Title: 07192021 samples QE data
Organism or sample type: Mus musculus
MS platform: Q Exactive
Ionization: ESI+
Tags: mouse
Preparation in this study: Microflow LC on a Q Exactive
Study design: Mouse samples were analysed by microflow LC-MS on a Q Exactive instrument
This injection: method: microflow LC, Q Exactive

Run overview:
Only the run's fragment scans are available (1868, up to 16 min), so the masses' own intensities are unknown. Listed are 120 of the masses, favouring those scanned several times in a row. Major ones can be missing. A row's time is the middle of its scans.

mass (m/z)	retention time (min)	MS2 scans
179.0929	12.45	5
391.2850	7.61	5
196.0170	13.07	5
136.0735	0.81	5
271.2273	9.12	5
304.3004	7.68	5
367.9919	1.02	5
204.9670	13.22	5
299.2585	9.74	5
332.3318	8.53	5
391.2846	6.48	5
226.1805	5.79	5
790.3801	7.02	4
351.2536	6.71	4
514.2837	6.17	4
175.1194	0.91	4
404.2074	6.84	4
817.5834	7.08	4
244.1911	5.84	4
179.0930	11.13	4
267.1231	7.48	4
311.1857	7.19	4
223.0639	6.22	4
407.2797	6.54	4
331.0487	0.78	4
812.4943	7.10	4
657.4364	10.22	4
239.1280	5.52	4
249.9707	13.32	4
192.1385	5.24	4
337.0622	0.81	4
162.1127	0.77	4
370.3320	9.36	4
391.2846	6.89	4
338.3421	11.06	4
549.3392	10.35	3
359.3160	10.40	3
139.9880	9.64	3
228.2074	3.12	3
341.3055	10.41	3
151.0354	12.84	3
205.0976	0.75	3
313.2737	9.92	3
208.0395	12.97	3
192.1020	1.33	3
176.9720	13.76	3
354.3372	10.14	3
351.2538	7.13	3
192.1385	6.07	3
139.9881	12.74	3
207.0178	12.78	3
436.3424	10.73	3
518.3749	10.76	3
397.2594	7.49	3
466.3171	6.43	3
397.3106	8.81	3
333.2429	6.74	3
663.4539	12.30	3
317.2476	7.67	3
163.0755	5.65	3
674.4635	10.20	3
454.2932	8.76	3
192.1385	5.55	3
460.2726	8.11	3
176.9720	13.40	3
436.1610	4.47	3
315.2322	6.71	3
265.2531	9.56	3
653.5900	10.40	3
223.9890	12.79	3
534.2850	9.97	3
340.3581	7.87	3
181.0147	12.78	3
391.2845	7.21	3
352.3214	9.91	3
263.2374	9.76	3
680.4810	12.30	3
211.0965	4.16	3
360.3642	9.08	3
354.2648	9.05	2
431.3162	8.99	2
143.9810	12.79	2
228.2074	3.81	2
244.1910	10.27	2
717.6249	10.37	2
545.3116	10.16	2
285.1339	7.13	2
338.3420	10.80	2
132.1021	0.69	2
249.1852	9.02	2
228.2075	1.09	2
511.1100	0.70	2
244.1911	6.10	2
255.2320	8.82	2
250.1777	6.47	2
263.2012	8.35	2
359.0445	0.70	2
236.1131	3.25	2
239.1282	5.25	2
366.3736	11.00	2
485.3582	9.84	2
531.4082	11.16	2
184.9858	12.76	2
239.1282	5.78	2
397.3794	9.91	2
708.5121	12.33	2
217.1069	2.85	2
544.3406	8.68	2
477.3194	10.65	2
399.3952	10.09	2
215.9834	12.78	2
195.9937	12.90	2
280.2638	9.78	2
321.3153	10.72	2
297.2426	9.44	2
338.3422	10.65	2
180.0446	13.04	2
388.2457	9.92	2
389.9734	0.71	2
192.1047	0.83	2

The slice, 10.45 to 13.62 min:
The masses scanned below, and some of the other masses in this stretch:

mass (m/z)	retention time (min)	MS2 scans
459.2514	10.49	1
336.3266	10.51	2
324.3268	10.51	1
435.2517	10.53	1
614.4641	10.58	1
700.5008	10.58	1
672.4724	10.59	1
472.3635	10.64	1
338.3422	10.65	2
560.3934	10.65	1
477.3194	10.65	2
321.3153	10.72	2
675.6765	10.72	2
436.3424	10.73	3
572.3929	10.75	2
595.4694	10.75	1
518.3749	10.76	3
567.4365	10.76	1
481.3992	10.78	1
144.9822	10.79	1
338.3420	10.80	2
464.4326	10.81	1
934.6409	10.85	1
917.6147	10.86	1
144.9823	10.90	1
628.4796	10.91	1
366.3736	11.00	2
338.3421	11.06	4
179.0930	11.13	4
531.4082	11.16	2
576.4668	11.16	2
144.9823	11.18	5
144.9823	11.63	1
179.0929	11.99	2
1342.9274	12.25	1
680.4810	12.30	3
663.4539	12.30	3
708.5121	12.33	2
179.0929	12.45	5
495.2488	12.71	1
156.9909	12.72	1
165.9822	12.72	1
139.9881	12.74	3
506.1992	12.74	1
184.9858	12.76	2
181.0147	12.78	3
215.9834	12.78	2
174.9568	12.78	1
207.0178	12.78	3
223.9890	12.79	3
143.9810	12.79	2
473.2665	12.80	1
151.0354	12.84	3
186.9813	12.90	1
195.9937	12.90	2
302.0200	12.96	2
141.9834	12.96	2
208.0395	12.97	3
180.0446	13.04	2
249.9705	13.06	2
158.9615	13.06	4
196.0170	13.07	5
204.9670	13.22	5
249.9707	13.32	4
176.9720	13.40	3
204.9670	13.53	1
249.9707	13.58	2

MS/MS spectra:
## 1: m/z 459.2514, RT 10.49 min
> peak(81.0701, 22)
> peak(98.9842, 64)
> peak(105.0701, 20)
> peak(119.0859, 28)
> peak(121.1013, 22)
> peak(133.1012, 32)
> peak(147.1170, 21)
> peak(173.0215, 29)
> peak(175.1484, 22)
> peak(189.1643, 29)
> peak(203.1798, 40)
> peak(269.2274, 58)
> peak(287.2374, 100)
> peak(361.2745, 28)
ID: A weak lead: LPA 20:4, C23H39O7P, [M+H]+.
Peak assignments:
81.0701 C6H9+
98.9842 H4O4P+
105.0701 C8H9+
119.0859 C9H11+
121.1013 C9H13+
133.1012 C10H13+
147.1170 C11H15+
173.0215 C3H10O6P+
175.1484 C13H19+
189.1643 C14H21+
203.1798 C15H23+
269.2274 C20H29+
287.2374 C20H31O+ (C3H9O6P lost)
361.2745 C23H37O3+ (H3PO4 lost)

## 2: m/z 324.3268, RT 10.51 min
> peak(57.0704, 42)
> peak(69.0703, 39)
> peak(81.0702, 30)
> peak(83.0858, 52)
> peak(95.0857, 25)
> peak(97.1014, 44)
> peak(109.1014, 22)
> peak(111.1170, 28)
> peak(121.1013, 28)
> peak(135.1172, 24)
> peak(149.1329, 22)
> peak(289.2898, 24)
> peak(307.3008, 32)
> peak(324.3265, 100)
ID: Probably FA 21:1 amide, C21H41NO, as [M+H]+.
Peak assignments:
57.0704 C4H9+
69.0703 C5H9+
81.0702 C6H9+
83.0858 C6H11+
95.0857 C7H11+
97.1014 C7H13+
109.1014 C8H13+
111.1170 C8H15+
121.1013 C9H13+
135.1172 C10H15+
149.1329 C11H17+
289.2898 C21H37+ (H2O + NH3 lost)
307.3008 C21H39O+ (NH3 lost)
324.3265 C21H42NO+ precursor

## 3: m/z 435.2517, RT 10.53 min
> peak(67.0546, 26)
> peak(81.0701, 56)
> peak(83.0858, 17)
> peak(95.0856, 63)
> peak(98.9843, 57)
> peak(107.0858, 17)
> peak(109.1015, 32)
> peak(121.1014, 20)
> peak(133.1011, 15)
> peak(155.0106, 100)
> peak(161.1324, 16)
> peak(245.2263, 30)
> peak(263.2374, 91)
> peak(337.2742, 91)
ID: A weak lead: LPA 18:2, C21H39O7P, [M+H]+.
Peak assignments:
67.0546 C5H7+
81.0701 C6H9+
83.0858 C6H11+
95.0856 C7H11+
98.9843 H4O4P+
107.0858 C8H11+
109.1015 C8H13+
121.1014 C9H13+
133.1011 C10H13+
155.0106 C3H8O5P+
161.1324 C12H17+
245.2263 C18H29+
263.2374 C18H31O+ (C3H9O6P lost)
337.2742 C21H37O3+ (H3PO4 lost)

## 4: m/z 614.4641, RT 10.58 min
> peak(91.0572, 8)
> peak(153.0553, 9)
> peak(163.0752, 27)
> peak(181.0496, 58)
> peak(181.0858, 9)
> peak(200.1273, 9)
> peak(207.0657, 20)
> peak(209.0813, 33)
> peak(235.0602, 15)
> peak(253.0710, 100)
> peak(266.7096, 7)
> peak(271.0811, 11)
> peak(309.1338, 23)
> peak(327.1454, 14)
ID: Best ion formula, uncertain: C34H64NO8+.
Chance of each structure for C34H60O8 [M+NH4]+:
CCCCC(CC)COC(=O)C1CC(C(=O)OCC(CC)CCCC)C(C(=O)OCC(CC)CCCC)CC1C(=O)O 0.07
4,5-bis(dodecoxycarbonyl)cyclohexane-1,2-dicarboxylic acid, CCCCCCCCCCCCOC(=O)C1CC(C(=O)O)C(C(=O)O)CC1C(=O)OCCCCCCCCCCCC 0.04
CC(C)CCCOC(=O)C1CC(C(=O)OCCCC(C)C)C(C(=O)OCCCC(C)C)CC1C(=O)OCCCC(C)C 0.03
CC(C)CCCCCCCCCOC(=O)C1CC(C(=O)O)C(C(=O)O)CC1C(=O)OCCCCCCCCCC(C)C 0.03
something else 0.83
Peak assignments:
153.0553 C8H9O3+
163.0752 C10H11O2+
181.0496 C9H9O4+
181.0858 C10H13O3+
207.0657 C11H11O4+
209.0813 C11H13O4+
235.0602 C12H11O5+
253.0710 C12H13O6+
271.0811 C12H15O7+
309.1338 C16H21O6+
327.1454 C16H23O7+

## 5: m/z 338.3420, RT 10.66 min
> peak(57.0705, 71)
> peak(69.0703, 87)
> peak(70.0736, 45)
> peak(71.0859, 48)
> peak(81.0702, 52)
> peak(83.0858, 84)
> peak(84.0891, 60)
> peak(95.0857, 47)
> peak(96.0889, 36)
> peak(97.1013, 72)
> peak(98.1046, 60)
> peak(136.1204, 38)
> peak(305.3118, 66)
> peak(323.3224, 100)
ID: The ion is C22H44NO+. Possibly formed in the source.
Peak assignments:
57.0705 C4H9+
69.0703 C5H9+
71.0859 C5H11+
81.0702 C6H9+
83.0858 C6H11+
95.0857 C7H11+
97.1013 C7H13+

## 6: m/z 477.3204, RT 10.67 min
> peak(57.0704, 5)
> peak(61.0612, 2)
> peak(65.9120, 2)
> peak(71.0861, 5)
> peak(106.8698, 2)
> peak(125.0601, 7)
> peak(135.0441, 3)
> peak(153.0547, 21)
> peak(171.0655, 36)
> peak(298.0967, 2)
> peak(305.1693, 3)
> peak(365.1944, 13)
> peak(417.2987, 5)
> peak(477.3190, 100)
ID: Best ion formula, uncertain: C26H46NaO6+.
Peak assignments:
57.0704 C4H9+
71.0861 C5H11+
125.0601 C7H9O2+
135.0441 C8H7O2+
153.0547 C8H9O3+
171.0655 C8H11O4+
365.1944 C18H30NaO6+ (C8H16 lost)
417.2987 C24H42NaO4+ (C2H4O2 lost)
477.3190 C26H46NaO6+ precursor

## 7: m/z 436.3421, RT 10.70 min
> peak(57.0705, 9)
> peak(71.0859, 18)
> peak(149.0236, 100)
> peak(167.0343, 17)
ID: C26H46NO4+; most likely C26H42O4 as [M+NH4]+. No structure assigned.
Chance of each structure for C26H42O4 [M+NH4]+:
Dinonyl phthalate, CCCCCCCCCOC(=O)c1ccccc1C(=O)OCCCCCCCCC 0.11
Octyl decyl phthalate, CCCCCCCCCCOC(=O)c1ccccc1C(=O)OCCCCCCCC 0.05
1-O-heptyl 2-O-undecyl benzene-1,2-dicarboxylate, CCCCCCCCCCCOC(=O)c1ccccc1C(=O)OCCCCCCC 0.04
bis(2-ethylheptyl) benzene-1,2-dicarboxylate, CCCCCC(CC)COC(=O)c1ccccc1C(=O)OCC(CC)CCCCC 0.03
something else 0.77
Peak assignments:
57.0705 C4H9+
71.0859 C5H11+
149.0236 C8H5O3+
167.0343 C8H7O4+

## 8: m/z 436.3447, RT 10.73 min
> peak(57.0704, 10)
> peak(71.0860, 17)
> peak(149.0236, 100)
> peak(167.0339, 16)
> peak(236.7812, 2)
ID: C26H46NO4+; most likely C26H42O4 as [M+NH4]+. No structure assigned.
Chance of each structure for C26H42O4 [M+NH4]+:
Dinonyl phthalate, CCCCCCCCCOC(=O)c1ccccc1C(=O)OCCCCCCCCC 0.11
Octyl decyl phthalate, CCCCCCCCCCOC(=O)c1ccccc1C(=O)OCCCCCCCC 0.05
1-O-heptyl 2-O-undecyl benzene-1,2-dicarboxylate, CCCCCCCCCCCOC(=O)c1ccccc1C(=O)OCCCCCCC 0.04
bis(2-ethylheptyl) benzene-1,2-dicarboxylate, CCCCCC(CC)COC(=O)c1ccccc1C(=O)OCC(CC)CCCCC 0.03
something else 0.77
Peak assignments:
57.0704 C4H9+
71.0860 C5H11+
149.0236 C8H5O3+
167.0339 C8H7O4+

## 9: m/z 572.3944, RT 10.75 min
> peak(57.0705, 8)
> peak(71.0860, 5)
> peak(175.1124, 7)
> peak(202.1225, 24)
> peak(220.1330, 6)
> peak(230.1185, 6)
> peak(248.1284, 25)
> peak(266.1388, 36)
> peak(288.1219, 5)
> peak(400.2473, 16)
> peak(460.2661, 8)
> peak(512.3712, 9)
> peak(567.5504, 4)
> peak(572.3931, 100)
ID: Best ion formula, uncertain: C34H54NO6+. Another ion of the same compound would help confirm this.
Peak assignments:
57.0705 C4H9+
71.0860 C5H11+
175.1124 C12H15O+
202.1225 C13H16NO+
220.1330 C13H18NO2+
230.1185 C14H16NO2+
248.1284 C14H18NO3+
266.1388 C14H20NO4+
572.3931 C34H54NO6+ precursor

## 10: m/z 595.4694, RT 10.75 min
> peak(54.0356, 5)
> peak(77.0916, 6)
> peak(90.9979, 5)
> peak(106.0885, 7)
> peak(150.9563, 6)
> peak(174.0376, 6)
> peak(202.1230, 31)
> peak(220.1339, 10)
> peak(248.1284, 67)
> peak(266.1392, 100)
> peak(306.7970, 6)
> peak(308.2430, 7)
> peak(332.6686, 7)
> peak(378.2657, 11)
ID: Ranked ion formulas (unconfirmed): C34H63N2O6+, score 0.46. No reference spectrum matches.

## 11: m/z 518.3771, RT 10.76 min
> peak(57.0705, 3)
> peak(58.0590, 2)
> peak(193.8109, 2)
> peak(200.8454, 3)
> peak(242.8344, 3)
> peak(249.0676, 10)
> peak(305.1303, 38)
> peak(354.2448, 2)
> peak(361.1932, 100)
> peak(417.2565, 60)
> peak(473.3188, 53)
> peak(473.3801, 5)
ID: Losses from the precursor: C2H7N to 473.3188. Ranked ion formulas (unconfirmed): C31H53NO3P+, score 0.09. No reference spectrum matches.

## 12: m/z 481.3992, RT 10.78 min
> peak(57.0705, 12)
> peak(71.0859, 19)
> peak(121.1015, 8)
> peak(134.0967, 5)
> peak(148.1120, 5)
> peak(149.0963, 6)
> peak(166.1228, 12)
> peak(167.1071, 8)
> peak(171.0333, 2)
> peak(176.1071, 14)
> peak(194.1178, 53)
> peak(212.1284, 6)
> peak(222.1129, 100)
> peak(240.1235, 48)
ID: C28H53N2O4+; most likely C28H49NO4 as [M+NH4]+. No structure assigned.
Peak assignments:
57.0705 C4H9+
71.0859 C5H11+
121.1015 C9H13+
134.0967 C9H12N+
148.1120 C10H14N+
149.0963 C10H13O+
166.1228 C10H16NO+
167.1071 C10H15O2+
176.1071 C11H14NO+
194.1178 C11H16NO2+
212.1284 C11H18NO3+
222.1129 C12H16NO3+
240.1235 C12H18NO4+

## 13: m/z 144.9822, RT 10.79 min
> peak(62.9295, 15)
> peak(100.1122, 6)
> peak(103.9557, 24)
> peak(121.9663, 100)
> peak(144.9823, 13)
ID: Reads as inorganic or metal-containing ion.

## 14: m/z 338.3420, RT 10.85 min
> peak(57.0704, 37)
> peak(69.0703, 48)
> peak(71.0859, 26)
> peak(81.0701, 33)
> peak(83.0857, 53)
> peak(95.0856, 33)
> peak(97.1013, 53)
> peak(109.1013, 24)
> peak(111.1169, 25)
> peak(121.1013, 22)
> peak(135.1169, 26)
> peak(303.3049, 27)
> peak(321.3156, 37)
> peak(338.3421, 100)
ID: C22H44NO+; most likely C22H43NO as [M+H]+. No structure assigned.
Peak assignments:
57.0704 C4H9+
69.0703 C5H9+
71.0859 C5H11+
81.0701 C6H9+
83.0857 C6H11+
95.0856 C7H11+
97.1013 C7H13+
109.1013 C8H13+
111.1169 C8H15+
121.1013 C9H13+
135.1169 C10H15+
303.3049 C22H39+ (H2O + NH3 lost)
321.3156 C22H41O+ (NH3 lost)
338.3421 C22H44NO+ precursor

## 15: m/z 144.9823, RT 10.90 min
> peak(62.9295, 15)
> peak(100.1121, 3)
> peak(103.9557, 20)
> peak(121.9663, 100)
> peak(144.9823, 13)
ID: Reads as inorganic or metal-containing ion.

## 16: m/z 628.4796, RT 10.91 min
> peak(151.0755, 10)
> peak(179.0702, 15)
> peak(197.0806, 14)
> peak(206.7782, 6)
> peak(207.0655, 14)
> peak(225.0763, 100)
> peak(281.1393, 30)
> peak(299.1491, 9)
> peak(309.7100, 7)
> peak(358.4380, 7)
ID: C35H66NO8+; most likely C35H62O8 as [M+NH4]+. No structure assigned.
Peak assignments:
151.0755 C9H11O2+
179.0702 C10H11O3+
197.0806 C10H13O4+
207.0655 C11H11O4+
225.0763 C11H13O5+
281.1393 C15H21O5+
299.1491 C15H23O6+

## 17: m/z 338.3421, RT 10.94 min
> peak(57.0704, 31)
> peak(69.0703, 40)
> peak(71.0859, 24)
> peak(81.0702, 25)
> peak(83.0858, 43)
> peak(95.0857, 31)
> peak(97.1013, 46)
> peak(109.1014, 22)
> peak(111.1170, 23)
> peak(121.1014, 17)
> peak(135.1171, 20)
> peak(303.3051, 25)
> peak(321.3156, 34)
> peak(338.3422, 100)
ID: C22H44NO+; most likely C22H43NO as [M+H]+. No structure assigned.
Peak assignments:
57.0704 C4H9+
69.0703 C5H9+
71.0859 C5H11+
81.0702 C6H9+
83.0858 C6H11+
95.0857 C7H11+
97.1013 C7H13+
109.1014 C8H13+
111.1170 C8H15+
121.1014 C9H13+
135.1171 C10H15+
303.3051 C22H39+ (H2O + NH3 lost)
321.3156 C22H41O+ (NH3 lost)
338.3422 C22H44NO+ precursor

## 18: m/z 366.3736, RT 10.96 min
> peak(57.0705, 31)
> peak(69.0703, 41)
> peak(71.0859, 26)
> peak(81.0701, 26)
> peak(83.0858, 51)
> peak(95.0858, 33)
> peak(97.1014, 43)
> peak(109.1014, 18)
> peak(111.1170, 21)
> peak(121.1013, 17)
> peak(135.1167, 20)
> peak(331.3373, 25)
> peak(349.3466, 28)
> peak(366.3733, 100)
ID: C24H48NO+; most likely C24H47NO as [M+H]+. No structure assigned.
Peak assignments:
57.0705 C4H9+
69.0703 C5H9+
71.0859 C5H11+
81.0701 C6H9+
83.0858 C6H11+
95.0858 C7H11+
97.1014 C7H13+
109.1014 C8H13+
111.1170 C8H15+
121.1013 C9H13+
135.1167 C10H15+
331.3373 C24H43+ (H2O + NH3 lost)
349.3466 C24H45O+ (NH3 lost)
366.3733 C24H48NO+ precursor

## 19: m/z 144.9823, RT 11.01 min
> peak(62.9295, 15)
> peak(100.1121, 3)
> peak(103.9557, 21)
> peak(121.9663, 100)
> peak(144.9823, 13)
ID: Reads as inorganic or metal-containing ion.

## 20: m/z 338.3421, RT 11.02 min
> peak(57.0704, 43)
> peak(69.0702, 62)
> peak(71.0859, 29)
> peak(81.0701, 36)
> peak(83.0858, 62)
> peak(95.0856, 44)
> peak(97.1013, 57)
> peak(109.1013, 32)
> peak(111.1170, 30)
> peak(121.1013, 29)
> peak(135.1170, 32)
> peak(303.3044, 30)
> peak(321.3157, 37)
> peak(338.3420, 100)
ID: C22H44NO+; most likely C22H43NO as [M+H]+. No structure assigned.
Peak assignments:
57.0704 C4H9+
69.0702 C5H9+
71.0859 C5H11+
81.0701 C6H9+
83.0858 C6H11+
95.0856 C7H11+
97.1013 C7H13+
109.1013 C8H13+
111.1170 C8H15+
121.1013 C9H13+
135.1170 C10H15+
303.3044 C22H39+ (H2O + NH3 lost)
321.3157 C22H41O+ (NH3 lost)
338.3420 C22H44NO+ precursor

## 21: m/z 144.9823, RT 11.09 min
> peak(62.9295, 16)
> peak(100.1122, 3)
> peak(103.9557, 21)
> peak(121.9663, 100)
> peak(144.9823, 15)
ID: Reads as inorganic or metal-containing ion.

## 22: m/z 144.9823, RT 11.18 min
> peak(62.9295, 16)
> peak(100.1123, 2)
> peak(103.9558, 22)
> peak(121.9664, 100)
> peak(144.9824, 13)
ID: Reads as inorganic or metal-containing ion.

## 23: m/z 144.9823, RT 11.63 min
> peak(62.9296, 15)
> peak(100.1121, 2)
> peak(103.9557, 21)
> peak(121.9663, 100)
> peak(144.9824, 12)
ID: Reads as inorganic or metal-containing ion.

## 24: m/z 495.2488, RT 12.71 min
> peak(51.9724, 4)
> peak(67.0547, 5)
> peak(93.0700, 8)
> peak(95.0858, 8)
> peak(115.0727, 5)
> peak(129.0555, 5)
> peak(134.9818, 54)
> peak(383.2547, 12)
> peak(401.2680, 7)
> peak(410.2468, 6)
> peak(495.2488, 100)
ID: C24H41NaO7P+; most likely C24H41O7P as [M+Na]+. No structure assigned. This scan alone may not settle the call.
Chance of each structure for C24H41O7P [M+Na]+:
CCCCCC=CCC=CCC=CCC=CCCCC(=O)OCC(O)COP(=O)(O)OC (in silico) 0.15
CCCCCC=CCC=CCC=CCC=CCCCC(=O)OC(CO)COP(=O)(O)OC (in silico) 0.04
something else 0.81
Peak assignments:
67.0547 C5H7+
93.0700 C7H9+
95.0858 C7H11+
129.0555 C6H9O3+
134.9818 CH5NaO4P+
401.2680 C23H38NaO4+ (CH3O3P lost)
495.2488 C24H41NaO7P+ precursor

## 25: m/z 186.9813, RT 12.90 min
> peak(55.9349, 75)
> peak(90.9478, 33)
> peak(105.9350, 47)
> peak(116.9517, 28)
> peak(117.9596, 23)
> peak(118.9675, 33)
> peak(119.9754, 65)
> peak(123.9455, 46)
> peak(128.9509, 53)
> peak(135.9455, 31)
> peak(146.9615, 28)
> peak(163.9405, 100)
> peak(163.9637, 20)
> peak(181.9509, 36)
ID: Reads as inorganic or metal-containing ion.

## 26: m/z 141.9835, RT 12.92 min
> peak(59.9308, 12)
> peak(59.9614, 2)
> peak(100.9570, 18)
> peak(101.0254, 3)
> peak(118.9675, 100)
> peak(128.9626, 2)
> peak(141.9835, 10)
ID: Reads as inorganic or metal-containing ion. This scan alone may not settle the call.

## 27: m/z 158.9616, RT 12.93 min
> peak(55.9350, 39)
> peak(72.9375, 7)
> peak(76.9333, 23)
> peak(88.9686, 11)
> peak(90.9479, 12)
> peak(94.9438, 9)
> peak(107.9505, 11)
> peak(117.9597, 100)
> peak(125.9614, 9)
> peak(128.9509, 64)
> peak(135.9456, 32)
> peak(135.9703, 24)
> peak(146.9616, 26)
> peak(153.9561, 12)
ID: Reads as salt cluster ion.

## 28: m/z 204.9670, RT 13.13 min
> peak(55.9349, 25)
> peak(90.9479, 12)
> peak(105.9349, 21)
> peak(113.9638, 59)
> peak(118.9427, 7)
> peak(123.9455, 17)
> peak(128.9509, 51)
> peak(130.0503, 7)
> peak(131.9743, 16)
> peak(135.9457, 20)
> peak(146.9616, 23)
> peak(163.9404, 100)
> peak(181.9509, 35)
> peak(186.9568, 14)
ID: Reads as inorganic or metal-containing ion.

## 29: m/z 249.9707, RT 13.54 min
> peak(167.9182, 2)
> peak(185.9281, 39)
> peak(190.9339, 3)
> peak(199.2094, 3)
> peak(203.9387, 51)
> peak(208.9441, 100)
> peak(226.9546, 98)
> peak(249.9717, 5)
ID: Reads as inorganic or metal-containing ion.

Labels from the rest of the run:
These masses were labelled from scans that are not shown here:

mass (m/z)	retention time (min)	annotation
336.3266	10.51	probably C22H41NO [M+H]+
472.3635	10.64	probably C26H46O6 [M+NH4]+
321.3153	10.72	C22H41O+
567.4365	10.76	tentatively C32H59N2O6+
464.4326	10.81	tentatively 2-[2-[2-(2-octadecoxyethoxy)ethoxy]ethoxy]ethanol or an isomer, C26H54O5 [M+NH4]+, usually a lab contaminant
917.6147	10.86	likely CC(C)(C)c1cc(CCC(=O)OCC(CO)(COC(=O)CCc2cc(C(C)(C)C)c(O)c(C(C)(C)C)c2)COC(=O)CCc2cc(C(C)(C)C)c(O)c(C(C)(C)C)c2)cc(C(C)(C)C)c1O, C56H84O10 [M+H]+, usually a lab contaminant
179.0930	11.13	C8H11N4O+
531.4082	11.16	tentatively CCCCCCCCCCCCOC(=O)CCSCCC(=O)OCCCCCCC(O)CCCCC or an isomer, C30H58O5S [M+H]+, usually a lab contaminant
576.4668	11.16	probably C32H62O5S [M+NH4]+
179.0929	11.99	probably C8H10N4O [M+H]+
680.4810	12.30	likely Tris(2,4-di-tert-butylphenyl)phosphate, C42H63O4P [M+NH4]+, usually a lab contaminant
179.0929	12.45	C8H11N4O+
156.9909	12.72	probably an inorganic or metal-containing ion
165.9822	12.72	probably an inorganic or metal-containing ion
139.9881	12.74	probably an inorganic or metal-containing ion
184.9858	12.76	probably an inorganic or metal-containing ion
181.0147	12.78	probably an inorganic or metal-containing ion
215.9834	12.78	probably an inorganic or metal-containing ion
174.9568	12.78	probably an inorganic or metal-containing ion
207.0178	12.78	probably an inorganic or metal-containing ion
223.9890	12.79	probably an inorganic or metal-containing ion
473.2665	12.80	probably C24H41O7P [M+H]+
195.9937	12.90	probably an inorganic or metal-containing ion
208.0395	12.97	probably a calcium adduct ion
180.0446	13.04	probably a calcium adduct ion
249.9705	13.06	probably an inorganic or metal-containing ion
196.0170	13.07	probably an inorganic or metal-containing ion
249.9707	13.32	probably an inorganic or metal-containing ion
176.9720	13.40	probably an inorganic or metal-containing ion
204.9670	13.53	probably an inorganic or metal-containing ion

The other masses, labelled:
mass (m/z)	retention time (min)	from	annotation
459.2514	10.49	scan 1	tentatively LPA 20:4, C23H39O7P [M+H]+
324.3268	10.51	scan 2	likely FA 21:1 amide, C21H41NO [M+H]+
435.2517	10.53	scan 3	tentatively LPA 18:2, C21H39O7P [M+H]+
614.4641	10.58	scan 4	tentatively C34H64NO8+
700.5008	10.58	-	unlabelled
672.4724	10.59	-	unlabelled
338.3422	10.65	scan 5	C22H44NO+
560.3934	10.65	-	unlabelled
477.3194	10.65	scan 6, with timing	probably [M+Na]+ of the molecule that gives 472.3635 (C26H46O6)
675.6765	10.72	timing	probably [2M+H]+ of the molecule that gives 338.3420 (C22H43NO)
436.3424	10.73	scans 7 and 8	probably C26H42O4 [M+NH4]+
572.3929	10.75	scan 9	tentatively C34H54NO6+
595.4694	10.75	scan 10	unlabelled
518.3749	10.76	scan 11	unlabelled
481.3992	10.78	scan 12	probably C28H49NO4 [M+NH4]+
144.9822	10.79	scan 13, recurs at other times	probably an inorganic or metal-containing ion (perhaps background, or a peak's tail)
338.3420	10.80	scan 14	probably C22H43NO [M+H]+
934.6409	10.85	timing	probably [M+NH4]+ of the molecule that gives 917.6147 (C56H84O10), usually a lab contaminant
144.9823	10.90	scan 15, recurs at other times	probably an inorganic or metal-containing ion (perhaps background, or a peak's tail)
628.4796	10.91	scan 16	probably C35H62O8 [M+NH4]+
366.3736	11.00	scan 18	probably C24H47NO [M+H]+
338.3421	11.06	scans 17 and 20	probably C22H43NO [M+H]+
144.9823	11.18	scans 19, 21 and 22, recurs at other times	probably an inorganic or metal-containing ion (perhaps background, or a peak's tail)
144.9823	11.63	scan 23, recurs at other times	probably an inorganic or metal-containing ion (perhaps background, or a peak's tail)
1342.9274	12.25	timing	probably [2M+NH4]+ of the molecule that gives 680.4810 (likely Tris(2,4-di-tert-butylphenyl)phosphate), usually a lab contaminant
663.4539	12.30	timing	probably [M+H]+ of the molecule that gives 680.4810 (likely Tris(2,4-di-tert-butylphenyl)phosphate), usually a lab contaminant
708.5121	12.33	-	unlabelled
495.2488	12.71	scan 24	probably C24H41O7P [M+Na]+
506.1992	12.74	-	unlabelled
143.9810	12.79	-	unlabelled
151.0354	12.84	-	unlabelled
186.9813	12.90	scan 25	probably an inorganic or metal-containing ion
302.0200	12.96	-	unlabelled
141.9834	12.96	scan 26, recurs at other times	probably an inorganic or metal-containing ion (perhaps background, or a peak's tail)
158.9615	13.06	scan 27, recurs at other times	probably a salt cluster ion (perhaps background, or a peak's tail)
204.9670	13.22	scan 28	probably an inorganic or metal-containing ion
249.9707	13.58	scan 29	probably an inorganic or metal-containing ion

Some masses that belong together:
- At 10.64 min, 2 masses probably come from one molecule, C26H46O6: 472.3635 [M+NH4]+ and 477.3194 [M+Na]+.
- At 10.80 min, 2 masses probably come from one molecule, C22H43NO: 338.3420 [M+H]+ and 675.6765 [2M+H]+.
- At 10.86 min, 2 masses probably come from one molecule, likely CC(C)(C)c1cc(CCC(=O)OCC(CO)(COC(=O)CCc2cc(C(C)(C)C)c(O)c(C(C)(C)C)c2)COC(=O)CCc2cc(C(C)(C)C)c(O)c(C(C)(C)C)c2)cc(C(C)(C)C)c1O (C56H84O10), usually a lab contaminant: 917.6147 [M+H]+ and 934.6409 [M+NH4]+.
- At 12.30 min, 3 masses probably come from one molecule, likely Tris(2,4-di-tert-butylphenyl)phosphate (C42H63O4P), usually a lab contaminant: 680.4810 [M+NH4]+, 663.4539 [M+H]+ and 1342.9274 [2M+NH4]+.